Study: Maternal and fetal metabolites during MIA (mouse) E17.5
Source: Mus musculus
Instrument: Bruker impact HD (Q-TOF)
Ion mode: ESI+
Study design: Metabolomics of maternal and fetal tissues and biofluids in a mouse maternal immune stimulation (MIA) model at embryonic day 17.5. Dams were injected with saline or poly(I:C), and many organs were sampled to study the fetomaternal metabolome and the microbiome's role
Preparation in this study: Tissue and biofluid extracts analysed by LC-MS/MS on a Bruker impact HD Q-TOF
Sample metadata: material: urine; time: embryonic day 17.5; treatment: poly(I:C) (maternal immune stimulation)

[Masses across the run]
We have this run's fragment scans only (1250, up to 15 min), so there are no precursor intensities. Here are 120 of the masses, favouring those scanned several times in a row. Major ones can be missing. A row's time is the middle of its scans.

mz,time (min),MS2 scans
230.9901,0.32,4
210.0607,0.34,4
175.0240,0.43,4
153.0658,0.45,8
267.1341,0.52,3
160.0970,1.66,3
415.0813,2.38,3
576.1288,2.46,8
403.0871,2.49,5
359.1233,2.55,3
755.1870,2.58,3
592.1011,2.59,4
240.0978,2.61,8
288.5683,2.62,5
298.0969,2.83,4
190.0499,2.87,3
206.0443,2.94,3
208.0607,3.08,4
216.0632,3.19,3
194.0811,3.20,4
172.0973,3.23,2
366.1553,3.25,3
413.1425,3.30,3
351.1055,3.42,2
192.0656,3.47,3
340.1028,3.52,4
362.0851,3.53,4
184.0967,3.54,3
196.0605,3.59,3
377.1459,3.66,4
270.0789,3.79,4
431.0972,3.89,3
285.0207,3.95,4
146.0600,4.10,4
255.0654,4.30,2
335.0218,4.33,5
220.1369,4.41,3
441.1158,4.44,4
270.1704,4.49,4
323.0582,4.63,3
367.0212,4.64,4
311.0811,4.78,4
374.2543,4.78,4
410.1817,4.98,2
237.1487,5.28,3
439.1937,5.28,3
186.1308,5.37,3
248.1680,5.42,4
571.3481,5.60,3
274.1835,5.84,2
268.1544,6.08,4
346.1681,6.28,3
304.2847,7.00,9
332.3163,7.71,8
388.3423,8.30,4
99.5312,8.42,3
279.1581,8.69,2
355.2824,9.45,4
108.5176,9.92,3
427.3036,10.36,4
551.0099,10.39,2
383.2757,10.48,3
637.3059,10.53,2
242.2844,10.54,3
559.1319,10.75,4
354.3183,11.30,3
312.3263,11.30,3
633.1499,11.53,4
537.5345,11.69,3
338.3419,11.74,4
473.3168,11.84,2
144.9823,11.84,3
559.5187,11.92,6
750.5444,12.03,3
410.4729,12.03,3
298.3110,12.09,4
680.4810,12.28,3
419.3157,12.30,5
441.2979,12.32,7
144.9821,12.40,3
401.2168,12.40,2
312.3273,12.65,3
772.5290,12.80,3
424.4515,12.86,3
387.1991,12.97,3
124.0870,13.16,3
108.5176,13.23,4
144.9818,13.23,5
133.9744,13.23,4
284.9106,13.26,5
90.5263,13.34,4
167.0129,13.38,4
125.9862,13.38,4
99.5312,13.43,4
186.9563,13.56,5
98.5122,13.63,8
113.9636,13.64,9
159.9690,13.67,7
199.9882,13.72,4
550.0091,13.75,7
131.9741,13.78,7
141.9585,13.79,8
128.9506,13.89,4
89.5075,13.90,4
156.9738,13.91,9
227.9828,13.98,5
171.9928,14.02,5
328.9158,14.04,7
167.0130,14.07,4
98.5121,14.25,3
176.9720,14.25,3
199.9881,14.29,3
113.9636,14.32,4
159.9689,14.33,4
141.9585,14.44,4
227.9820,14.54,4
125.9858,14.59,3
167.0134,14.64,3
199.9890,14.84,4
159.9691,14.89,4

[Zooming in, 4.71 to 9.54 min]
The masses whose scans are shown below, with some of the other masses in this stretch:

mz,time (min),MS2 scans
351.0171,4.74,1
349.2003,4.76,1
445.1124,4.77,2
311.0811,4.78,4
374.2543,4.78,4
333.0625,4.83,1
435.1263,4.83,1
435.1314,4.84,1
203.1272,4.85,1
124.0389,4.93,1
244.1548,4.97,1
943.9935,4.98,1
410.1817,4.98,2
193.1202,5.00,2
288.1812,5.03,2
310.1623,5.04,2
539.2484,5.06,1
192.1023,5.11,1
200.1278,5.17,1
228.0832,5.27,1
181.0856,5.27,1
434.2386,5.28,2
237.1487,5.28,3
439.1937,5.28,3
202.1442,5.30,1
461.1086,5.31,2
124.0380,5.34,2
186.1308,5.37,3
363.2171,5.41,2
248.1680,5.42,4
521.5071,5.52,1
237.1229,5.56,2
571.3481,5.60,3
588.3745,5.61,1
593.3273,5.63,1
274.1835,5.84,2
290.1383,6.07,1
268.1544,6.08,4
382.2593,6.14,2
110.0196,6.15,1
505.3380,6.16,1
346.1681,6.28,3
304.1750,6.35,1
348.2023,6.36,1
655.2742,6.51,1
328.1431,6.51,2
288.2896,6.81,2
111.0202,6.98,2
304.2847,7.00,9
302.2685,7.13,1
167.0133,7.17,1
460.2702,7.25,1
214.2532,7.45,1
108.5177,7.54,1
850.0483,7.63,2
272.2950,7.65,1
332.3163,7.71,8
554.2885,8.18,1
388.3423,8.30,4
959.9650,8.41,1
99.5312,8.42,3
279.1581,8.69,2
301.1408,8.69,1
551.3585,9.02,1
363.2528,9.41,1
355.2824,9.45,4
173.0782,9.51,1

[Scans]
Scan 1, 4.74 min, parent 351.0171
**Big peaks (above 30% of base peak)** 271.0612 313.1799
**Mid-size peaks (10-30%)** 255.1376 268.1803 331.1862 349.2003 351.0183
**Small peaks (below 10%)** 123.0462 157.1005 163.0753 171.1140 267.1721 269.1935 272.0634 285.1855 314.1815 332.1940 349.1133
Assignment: Tentative composition C15H11O8S+. Much of the strong signal is not assigned to this ion.

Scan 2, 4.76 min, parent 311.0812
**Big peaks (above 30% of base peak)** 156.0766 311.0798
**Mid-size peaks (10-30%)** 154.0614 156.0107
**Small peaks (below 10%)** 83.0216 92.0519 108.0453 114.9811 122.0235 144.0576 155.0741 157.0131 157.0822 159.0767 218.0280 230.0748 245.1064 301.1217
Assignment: Level 3: C12H14N4O4S | [M+H]+ | Sulfadimethoxine or isomer | COc1cc(NS(=O)(=O)c2ccc(N)cc2)nc(OC)n1 The isomer Sulfadoxine (COc1ncnc(NS(=O)(=O)c2ccc(N)cc2)c1OC) fits about as well. (Benzenoids / Benzene and substituted derivatives).
Peaks: 92.0519 C3H10NS+ | 108.0453 C6H6NO+ | 154.0614 C6H8N3O2+ | 156.0107 C6H6NO2S+ | 156.0766 C6H10N3O2+ | 218.0280 C11H8NO2S+ | 311.0798 C12H15N4O4S+ (precursor)

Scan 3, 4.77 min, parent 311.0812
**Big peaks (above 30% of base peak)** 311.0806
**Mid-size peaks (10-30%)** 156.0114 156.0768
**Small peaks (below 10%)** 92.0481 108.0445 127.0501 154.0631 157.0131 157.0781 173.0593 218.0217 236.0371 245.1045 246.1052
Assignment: [M+H]+ of Sulfadimethoxine (C12H14N4O4S); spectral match. c1cc(S(=O)(=O)Nc2cc(OC)nc(OC)n2)ccc1N The isomer Sulfadoxine (COc1ncnc(NS(=O)(=O)c2ccc(N)cc2)c1OC) fits about as well. Class: Benzene and substituted derivatives.
Peaks: 108.0445 C6H6NO+ | 127.0501 C5H7N2O2+ | 156.0114 C6H6NO2S+ | 156.0768 C6H10N3O2+ | 218.0217 C6H8N3O4S+ | 236.0371 C11H10NO3S+ | 245.1045 C12H13N4O2+ | 311.0806 C12H15N4O4S+ (precursor)

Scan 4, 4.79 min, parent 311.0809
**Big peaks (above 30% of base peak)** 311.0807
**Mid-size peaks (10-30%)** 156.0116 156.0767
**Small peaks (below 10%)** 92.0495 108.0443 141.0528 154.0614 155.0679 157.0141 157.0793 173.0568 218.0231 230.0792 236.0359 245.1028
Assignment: [M+H]+ of C12H14N4O4S: Sulfadimethoxine, COc1cc(NS(=O)(=O)c2ccc(N)cc2)nc(OC)n1, or an isomer much like it. Likely class: Benzene and substituted derivatives.
Peaks: 92.0495 C6H6N+ | 108.0443 C6H6NO+ | 154.0614 C6H8N3O2+ | 156.0116 C6H6NO2S+ | 156.0767 C6H10N3O2+ | 173.0568 C6H9N2O4+ | 218.0231 C6H8N3O4S+ | 245.1028 C12H13N4O2+ | 311.0807 C12H15N4O4S+ (precursor)
Structure candidates for C12H14N4O4S [M+H]+, most likely first: Sulfadimethoxine, COc1cc(NS(=O)(=O)c2ccc(N)cc2)nc(OC)n1 0.40 | sulphamoprine, COc1cc(OC)nc(NS(=O)(=O)c2ccc(N)cc2)n1 0.09 | Sulfadoxine, COc1ncnc(NS(=O)(=O)c2ccc(N)cc2)c1OC 0.05 | none of these 0.46

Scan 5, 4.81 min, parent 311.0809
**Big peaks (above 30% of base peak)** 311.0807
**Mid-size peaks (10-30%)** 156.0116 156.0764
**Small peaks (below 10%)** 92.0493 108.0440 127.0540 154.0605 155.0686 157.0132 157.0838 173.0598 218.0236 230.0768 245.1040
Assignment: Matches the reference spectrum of Sulfadimethoxine. Formula C12H14N4O4S, ion [M+H]+, structure COc1cc(NS(=O)(=O)c2ccc(N)cc2)nc(OC)n1. Could also be Sulfadoxine (COc1ncnc(NS(=O)(=O)c2ccc(N)cc2)c1OC). Compound class: Benzenoids > Benzene and substituted derivatives.
Peaks: 92.0493 C6H6N+ | 108.0440 C6H6NO+ | 127.0540 C10H7+ | 154.0605 C6H8N3O2+ | 156.0116 C6H6NO2S+ | 156.0764 C6H10N3O2+ | 218.0236 C6H8N3O4S+ | 245.1040 C12H13N4O2+ | 311.0807 C12H15N4O4S+ (precursor)

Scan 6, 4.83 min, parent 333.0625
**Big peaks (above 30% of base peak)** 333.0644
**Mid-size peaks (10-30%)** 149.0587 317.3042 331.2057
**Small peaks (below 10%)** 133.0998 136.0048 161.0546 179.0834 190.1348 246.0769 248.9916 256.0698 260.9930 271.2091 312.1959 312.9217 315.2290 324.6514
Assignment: Comes out with scan 3, and together they fit one molecule, C12H14N4O4S, as [M+H]+ there and [M+Na]+ here. That would make the ion C12H14N4NaO4S+.

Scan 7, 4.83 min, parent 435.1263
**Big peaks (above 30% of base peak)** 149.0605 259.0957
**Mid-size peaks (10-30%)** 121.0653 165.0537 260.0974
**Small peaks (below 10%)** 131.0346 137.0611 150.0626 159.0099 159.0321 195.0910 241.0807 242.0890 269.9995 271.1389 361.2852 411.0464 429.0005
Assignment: C21H23O10+; most likely C21H22O10 as [M+H]+. No structure assigned.
Peaks: 121.0653 C8H9O+ | 131.0346 C5H7O4+ | 149.0605 C9H9O2+ | 165.0537 C9H9O3+ | 259.0957 C15H15O4+
Structure candidates for C21H22O10 [M+H]+, most likely first: CC(C(=O)c1ccc(OC2OC(C(=O)O)C(O)C(O)C2O)cc1O)c1ccc(O)cc1 0.21 | O=C(CCc1ccccc1O)c1cc(OC2OC(C(=O)O)C(O)C(O)C2O)ccc1O 0.06 | O=C(CCc1ccccc1O)c1cc(O)ccc1OC1OC(C(=O)O)C(O)C(O)C1O 0.04 | none of these 0.69

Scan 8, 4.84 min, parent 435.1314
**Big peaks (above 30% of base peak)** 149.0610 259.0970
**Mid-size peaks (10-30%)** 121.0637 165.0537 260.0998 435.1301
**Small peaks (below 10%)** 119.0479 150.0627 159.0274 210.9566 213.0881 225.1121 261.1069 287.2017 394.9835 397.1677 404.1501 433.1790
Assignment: C21H23O10+; most likely C21H22O10 as [M+H]+. No structure assigned. This scan alone may not settle the call.
Peaks: 119.0479 C8H7O+ | 121.0637 C8H9O+ | 149.0610 C9H9O2+ | 159.0274 C6H7O5+ | 165.0537 C9H9O3+ | 225.1121 C12H17O4+ | 259.0970 C15H15O4+ | 435.1301 C21H23O10+ (precursor)
Structure candidates for C21H22O10 [M+H]+, most likely first: CC(C(=O)c1ccc(OC2OC(C(=O)O)C(O)C(O)C2O)cc1O)c1ccc(O)cc1 0.17 | none of these 0.83

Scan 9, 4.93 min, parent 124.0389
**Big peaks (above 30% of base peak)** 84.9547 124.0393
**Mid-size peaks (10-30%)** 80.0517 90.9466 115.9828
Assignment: Tentative composition C6H6NO2+.

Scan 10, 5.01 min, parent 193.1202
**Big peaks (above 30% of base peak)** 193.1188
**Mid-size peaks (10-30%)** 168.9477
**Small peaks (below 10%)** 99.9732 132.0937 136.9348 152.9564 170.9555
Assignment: Composition C10H18NaO2+; not identified further. Another ion of the same compound would help confirm this.

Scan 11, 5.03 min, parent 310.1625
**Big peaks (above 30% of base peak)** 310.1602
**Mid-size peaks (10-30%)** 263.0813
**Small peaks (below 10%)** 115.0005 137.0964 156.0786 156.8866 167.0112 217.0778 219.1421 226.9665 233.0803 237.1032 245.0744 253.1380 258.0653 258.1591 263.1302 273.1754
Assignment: Composition C14H25NNaO5+; not identified further. Another ion of the same compound would help confirm this.

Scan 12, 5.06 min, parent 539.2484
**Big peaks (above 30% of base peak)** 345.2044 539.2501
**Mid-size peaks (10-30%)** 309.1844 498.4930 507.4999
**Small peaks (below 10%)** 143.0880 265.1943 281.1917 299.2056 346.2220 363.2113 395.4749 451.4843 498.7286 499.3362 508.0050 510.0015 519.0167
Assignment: Tentative composition C27H39O11+.

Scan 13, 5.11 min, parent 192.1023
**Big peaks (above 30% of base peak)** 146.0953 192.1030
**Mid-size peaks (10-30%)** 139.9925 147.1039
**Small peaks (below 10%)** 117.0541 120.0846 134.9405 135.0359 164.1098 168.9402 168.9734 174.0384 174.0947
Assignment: Composition C11H14NO2+; not identified further.

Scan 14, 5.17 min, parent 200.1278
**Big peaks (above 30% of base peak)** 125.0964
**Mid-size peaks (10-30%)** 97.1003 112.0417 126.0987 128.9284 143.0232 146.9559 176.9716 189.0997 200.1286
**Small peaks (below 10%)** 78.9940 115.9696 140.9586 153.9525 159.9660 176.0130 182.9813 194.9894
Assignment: Composition C10H18NO3+; not identified further.
Peaks: 97.1003 C7H13+ | 125.0964 C8H13O+ | 200.1286 C10H18NO3+ (precursor)

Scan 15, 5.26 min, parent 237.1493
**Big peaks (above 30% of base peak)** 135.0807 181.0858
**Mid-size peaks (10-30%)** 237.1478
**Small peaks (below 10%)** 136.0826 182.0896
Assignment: Composition C14H21O3+; not identified further.
Peaks: 135.0807 C9H11O+ | 181.0858 C10H13O3+ | 237.1478 C14H21O3+ (precursor)

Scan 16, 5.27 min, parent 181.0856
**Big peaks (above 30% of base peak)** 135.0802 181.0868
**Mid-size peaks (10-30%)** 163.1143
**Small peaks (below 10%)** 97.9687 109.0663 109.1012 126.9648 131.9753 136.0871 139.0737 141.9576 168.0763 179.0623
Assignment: C10H13O3+; most likely C10H12O3 as [M+H]+. No structure assigned.
Peaks: 109.1012 C8H13+ | 135.0802 C9H11O+ | 181.0868 C10H13O3+ (precursor)
Structure candidates for C10H12O3 [M+H]+, most likely first: Ethyl (R)-(-)-mandelate, CCOC(=O)C(O)c1ccccc1 0.11 | none of these 0.89

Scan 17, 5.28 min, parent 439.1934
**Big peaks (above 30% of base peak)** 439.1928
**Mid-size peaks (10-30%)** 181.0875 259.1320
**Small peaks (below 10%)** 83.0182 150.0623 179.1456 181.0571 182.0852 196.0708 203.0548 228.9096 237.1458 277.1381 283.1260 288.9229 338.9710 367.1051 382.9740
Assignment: Tentative composition C20H32NaO9+.

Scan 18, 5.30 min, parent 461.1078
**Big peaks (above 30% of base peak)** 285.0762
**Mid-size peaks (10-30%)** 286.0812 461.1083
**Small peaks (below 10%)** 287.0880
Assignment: Composition C22H21O11+; not identified further.
Peaks: 285.0762 C16H13O5+ | 461.1083 C22H21O11+ (precursor)

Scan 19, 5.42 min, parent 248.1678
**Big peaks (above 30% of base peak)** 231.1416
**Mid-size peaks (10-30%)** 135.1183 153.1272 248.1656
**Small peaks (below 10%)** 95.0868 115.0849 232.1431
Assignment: Tentative composition C12H26NO2S+. Another ion of the same compound would help confirm this.
Peaks: 95.0868 C7H11+ | 153.1272 C10H17O+ | 231.1416 C12H23O2S+ | 248.1656 C12H26NO2S+ (precursor)

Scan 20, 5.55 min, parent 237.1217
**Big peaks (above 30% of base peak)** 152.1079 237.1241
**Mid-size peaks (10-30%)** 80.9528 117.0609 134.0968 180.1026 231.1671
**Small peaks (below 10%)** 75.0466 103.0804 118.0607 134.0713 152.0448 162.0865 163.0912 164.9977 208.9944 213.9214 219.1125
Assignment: Precursor loses H2O to 219.1125. Candidate ion formulas, none certain: C12H17N2O3+, score 0.62. The first would be C12H16N2O3 as [M+H]+. Assuming C12H17N2O3+: peaks explained: 219.1125 C12H15N2O2+, 180.1026 C10H14NO2+, 152.1079 C9H14NO+, 134.0968 C9H12N+.

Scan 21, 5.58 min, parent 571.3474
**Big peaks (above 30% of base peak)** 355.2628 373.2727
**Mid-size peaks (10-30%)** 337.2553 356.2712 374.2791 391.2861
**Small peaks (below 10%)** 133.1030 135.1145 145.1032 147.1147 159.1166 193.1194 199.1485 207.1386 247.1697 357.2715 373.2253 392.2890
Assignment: Tentatively CC(CCC(=O)O)C1CCC2C3C(O)CC4CC(OC5OC(CO)C(O)C(O)C5O)CCC4(C)C3CC(O)C12C or a related isomer (C30H50O10, [M+H]+). Likely class: Steroids and steroid derivatives.
Peaks: 159.1166 C12H15+ | 199.1485 C15H19+ | 247.1697 C16H23O2+ | 373.2253 C19H33O7+ | 373.2727 C24H37O3+ | 391.2861 C24H39O4+
Structure candidates for C30H50O10 [M+H]+, most likely first: CC(CCC(=O)O)C1CCC2C3C(O)CC4CC(OC5OC(CO)C(O)C(O)C5O)CCC4(C)C3CC(O)C12C 0.42 | CC(CCC(=O)O)C1CCC2C3C(O)C(O)C4CC(OC5OC(CO)C(O)C(O)C5O)CCC4(C)C3CCC12C 0.05 | CC(CCC(=O)O)C1CCC2C3C(O)CC4CC(O)CCC4(C)C3CC(OC3OC(CO)C(O)C(O)C3O)C12C (in silico) 0.03 | none of these 0.50

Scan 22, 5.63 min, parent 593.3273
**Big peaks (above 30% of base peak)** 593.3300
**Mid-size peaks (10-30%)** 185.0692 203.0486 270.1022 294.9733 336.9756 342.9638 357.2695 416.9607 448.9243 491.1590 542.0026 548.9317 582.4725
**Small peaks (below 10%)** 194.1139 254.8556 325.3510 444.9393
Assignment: Comes out with scan 21, and together they fit one molecule, C30H50O10, as [M+H]+ there and [M+Na]+ here. So this ion is probably C30H50NaO10+.

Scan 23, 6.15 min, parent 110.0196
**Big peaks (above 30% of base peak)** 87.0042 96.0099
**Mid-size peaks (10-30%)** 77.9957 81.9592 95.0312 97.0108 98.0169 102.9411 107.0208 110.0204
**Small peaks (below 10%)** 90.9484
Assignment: Likely inorganic or metal-containing ion. This scan alone may not settle the call.

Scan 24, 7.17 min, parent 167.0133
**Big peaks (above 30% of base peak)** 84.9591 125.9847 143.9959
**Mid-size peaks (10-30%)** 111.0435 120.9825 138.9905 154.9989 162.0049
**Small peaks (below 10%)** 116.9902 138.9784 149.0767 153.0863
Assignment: Likely inorganic or metal-containing ion.

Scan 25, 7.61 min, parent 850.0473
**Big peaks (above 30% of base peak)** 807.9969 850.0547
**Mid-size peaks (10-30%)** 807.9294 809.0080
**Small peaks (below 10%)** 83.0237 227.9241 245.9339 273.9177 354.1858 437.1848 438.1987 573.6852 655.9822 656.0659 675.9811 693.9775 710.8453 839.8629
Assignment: Precursor loses C3H6 to 807.9969.

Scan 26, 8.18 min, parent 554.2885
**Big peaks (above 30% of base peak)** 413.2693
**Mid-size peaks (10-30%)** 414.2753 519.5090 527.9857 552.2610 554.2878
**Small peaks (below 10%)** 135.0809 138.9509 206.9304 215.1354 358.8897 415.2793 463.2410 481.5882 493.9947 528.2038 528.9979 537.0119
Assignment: Tentative composition C26H46NNaO8P+.
Peaks: 135.0809 C9H11O+ | 206.9304 C2HNaO8P+ | 463.2410 C20H41NaO8P+ | 554.2878 C26H46NNaO8P+ (precursor)

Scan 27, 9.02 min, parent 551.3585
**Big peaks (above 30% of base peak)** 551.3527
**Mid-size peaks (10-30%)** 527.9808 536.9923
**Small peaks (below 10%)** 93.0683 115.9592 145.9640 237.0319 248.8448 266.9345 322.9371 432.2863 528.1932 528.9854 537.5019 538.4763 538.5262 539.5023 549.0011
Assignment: Tentative composition C29H52NaO8+. Another ion of the same compound would help confirm this.

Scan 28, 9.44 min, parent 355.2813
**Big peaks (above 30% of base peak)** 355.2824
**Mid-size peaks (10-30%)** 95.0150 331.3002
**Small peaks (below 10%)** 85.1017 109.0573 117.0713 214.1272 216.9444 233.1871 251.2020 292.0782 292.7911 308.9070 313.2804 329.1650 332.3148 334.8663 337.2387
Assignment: Tentative composition C21H39O4+. This scan alone may not settle the call.

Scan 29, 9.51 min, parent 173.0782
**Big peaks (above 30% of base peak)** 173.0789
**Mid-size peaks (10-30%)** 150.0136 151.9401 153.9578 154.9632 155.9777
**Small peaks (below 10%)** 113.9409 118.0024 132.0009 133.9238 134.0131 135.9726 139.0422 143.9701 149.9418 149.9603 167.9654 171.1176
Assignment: Tentative composition C6H14NaO4+. The call may need more than this one scan.

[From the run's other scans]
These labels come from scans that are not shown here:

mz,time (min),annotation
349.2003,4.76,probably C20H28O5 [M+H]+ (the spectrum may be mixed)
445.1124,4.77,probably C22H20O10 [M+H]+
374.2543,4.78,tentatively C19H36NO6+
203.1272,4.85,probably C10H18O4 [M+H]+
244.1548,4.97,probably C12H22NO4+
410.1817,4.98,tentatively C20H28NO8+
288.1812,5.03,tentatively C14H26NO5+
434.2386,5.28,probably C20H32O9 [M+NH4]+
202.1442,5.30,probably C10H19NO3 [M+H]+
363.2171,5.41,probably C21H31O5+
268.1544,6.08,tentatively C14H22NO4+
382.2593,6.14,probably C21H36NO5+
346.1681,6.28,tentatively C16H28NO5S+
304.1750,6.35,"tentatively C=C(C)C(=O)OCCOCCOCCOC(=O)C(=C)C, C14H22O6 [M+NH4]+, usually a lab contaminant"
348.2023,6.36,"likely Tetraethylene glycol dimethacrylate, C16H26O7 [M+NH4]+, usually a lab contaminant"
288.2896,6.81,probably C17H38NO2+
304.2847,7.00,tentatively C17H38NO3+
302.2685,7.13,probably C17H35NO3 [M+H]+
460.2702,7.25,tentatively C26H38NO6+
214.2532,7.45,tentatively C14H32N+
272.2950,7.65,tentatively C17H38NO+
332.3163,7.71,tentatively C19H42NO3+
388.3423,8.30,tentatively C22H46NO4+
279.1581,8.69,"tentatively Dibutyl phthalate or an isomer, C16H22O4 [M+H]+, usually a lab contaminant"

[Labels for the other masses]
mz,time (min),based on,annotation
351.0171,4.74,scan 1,tentatively C15H11O8S+ (the spectrum may be mixed)
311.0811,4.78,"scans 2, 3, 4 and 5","putatively Sulfadimethoxine or an isomer, C12H14N4O4S [M+H]+, often an added standard"
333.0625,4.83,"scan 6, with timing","probably [M+Na]+ of the molecule that gives 311.0811 (putatively Sulfadimethoxine or an isomer), often an added standard"
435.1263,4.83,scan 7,probably C21H22O10 [M+H]+
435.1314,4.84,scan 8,probably C21H22O10 [M+H]+
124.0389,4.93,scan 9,tentatively C6H6NO2+
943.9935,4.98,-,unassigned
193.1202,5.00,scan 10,probably C10H18NaO2+
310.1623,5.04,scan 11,probably C14H25NNaO5+
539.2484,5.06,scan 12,tentatively C27H39O11+
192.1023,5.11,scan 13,probably C11H14NO2+
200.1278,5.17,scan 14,C10H18NO3+
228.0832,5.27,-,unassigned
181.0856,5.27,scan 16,probably C10H12O3 [M+H]+
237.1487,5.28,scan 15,C14H21O3+
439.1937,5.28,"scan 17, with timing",probably [M+Na]+ of the molecule that gives 434.2386 (C20H32O9)
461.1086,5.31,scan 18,C22H21O11+
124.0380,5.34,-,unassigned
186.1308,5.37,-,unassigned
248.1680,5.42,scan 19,tentatively C12H26NO2S+
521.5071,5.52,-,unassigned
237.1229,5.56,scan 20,unassigned
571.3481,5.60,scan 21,"tentatively CC(CCC(=O)O)C1CCC2C3C(O)CC4CC(OC5OC(CO)C(O)C(O)C5O)CCC4(C)C3CC(O)C12C or an isomer, C30H50O10 [M+H]+"
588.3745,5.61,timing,probably [M+NH4]+ of the molecule that gives 571.3481 (C30H50O10)
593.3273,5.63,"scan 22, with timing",probably [M+Na]+ of the molecule that gives 571.3481 (C30H50O10)
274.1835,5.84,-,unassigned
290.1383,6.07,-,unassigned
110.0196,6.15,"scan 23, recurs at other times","probably an inorganic or metal-containing ion (perhaps background, or a peak's tail)"
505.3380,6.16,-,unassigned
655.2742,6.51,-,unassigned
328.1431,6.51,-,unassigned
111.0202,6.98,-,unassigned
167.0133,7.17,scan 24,probably an inorganic or metal-containing ion
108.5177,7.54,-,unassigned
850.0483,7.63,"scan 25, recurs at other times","unassigned (perhaps background, or a peak's tail)"
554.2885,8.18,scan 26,tentatively C26H46NNaO8P+
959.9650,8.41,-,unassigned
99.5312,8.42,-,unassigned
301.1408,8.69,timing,"probably [M+Na]+ of the molecule that gives 279.1581 (tentatively Dibutyl phthalate or an isomer), usually a lab contaminant"
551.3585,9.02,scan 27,tentatively C29H52NaO8+
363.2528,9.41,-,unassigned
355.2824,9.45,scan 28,tentatively C21H39O4+
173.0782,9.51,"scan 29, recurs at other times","tentatively C6H14NaO4+ (perhaps background, or a peak's tail)"

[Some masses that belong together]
- At 4.78 min, 2 masses probably come from one molecule, putatively Sulfadimethoxine or an isomer (C12H14N4O4S), often an added standard: 311.0811 [M+H]+ and 333.0625 [M+Na]+.
- At 5.28 min, 2 masses probably come from one molecule, C20H32O9: 434.2386 [M+NH4]+ and 439.1937 [M+Na]+.
- At 5.60 min, 3 masses probably come from one molecule, tentatively CC(CCC(=O)O)C1CCC2C3C(O)CC4CC(OC5OC(CO)C(O)C(O)C5O)CCC4(C)C3CC(O)C12C or an isomer (C30H50O10): 571.3481 [M+H]+, 593.3273 [M+Na]+ and 588.3745 [M+NH4]+.
- At 8.69 min, 2 masses probably come from one molecule, tentatively Dibutyl phthalate or an isomer (C16H22O4), usually a lab contaminant: 279.1581 [M+H]+ and 301.1408 [M+Na]+.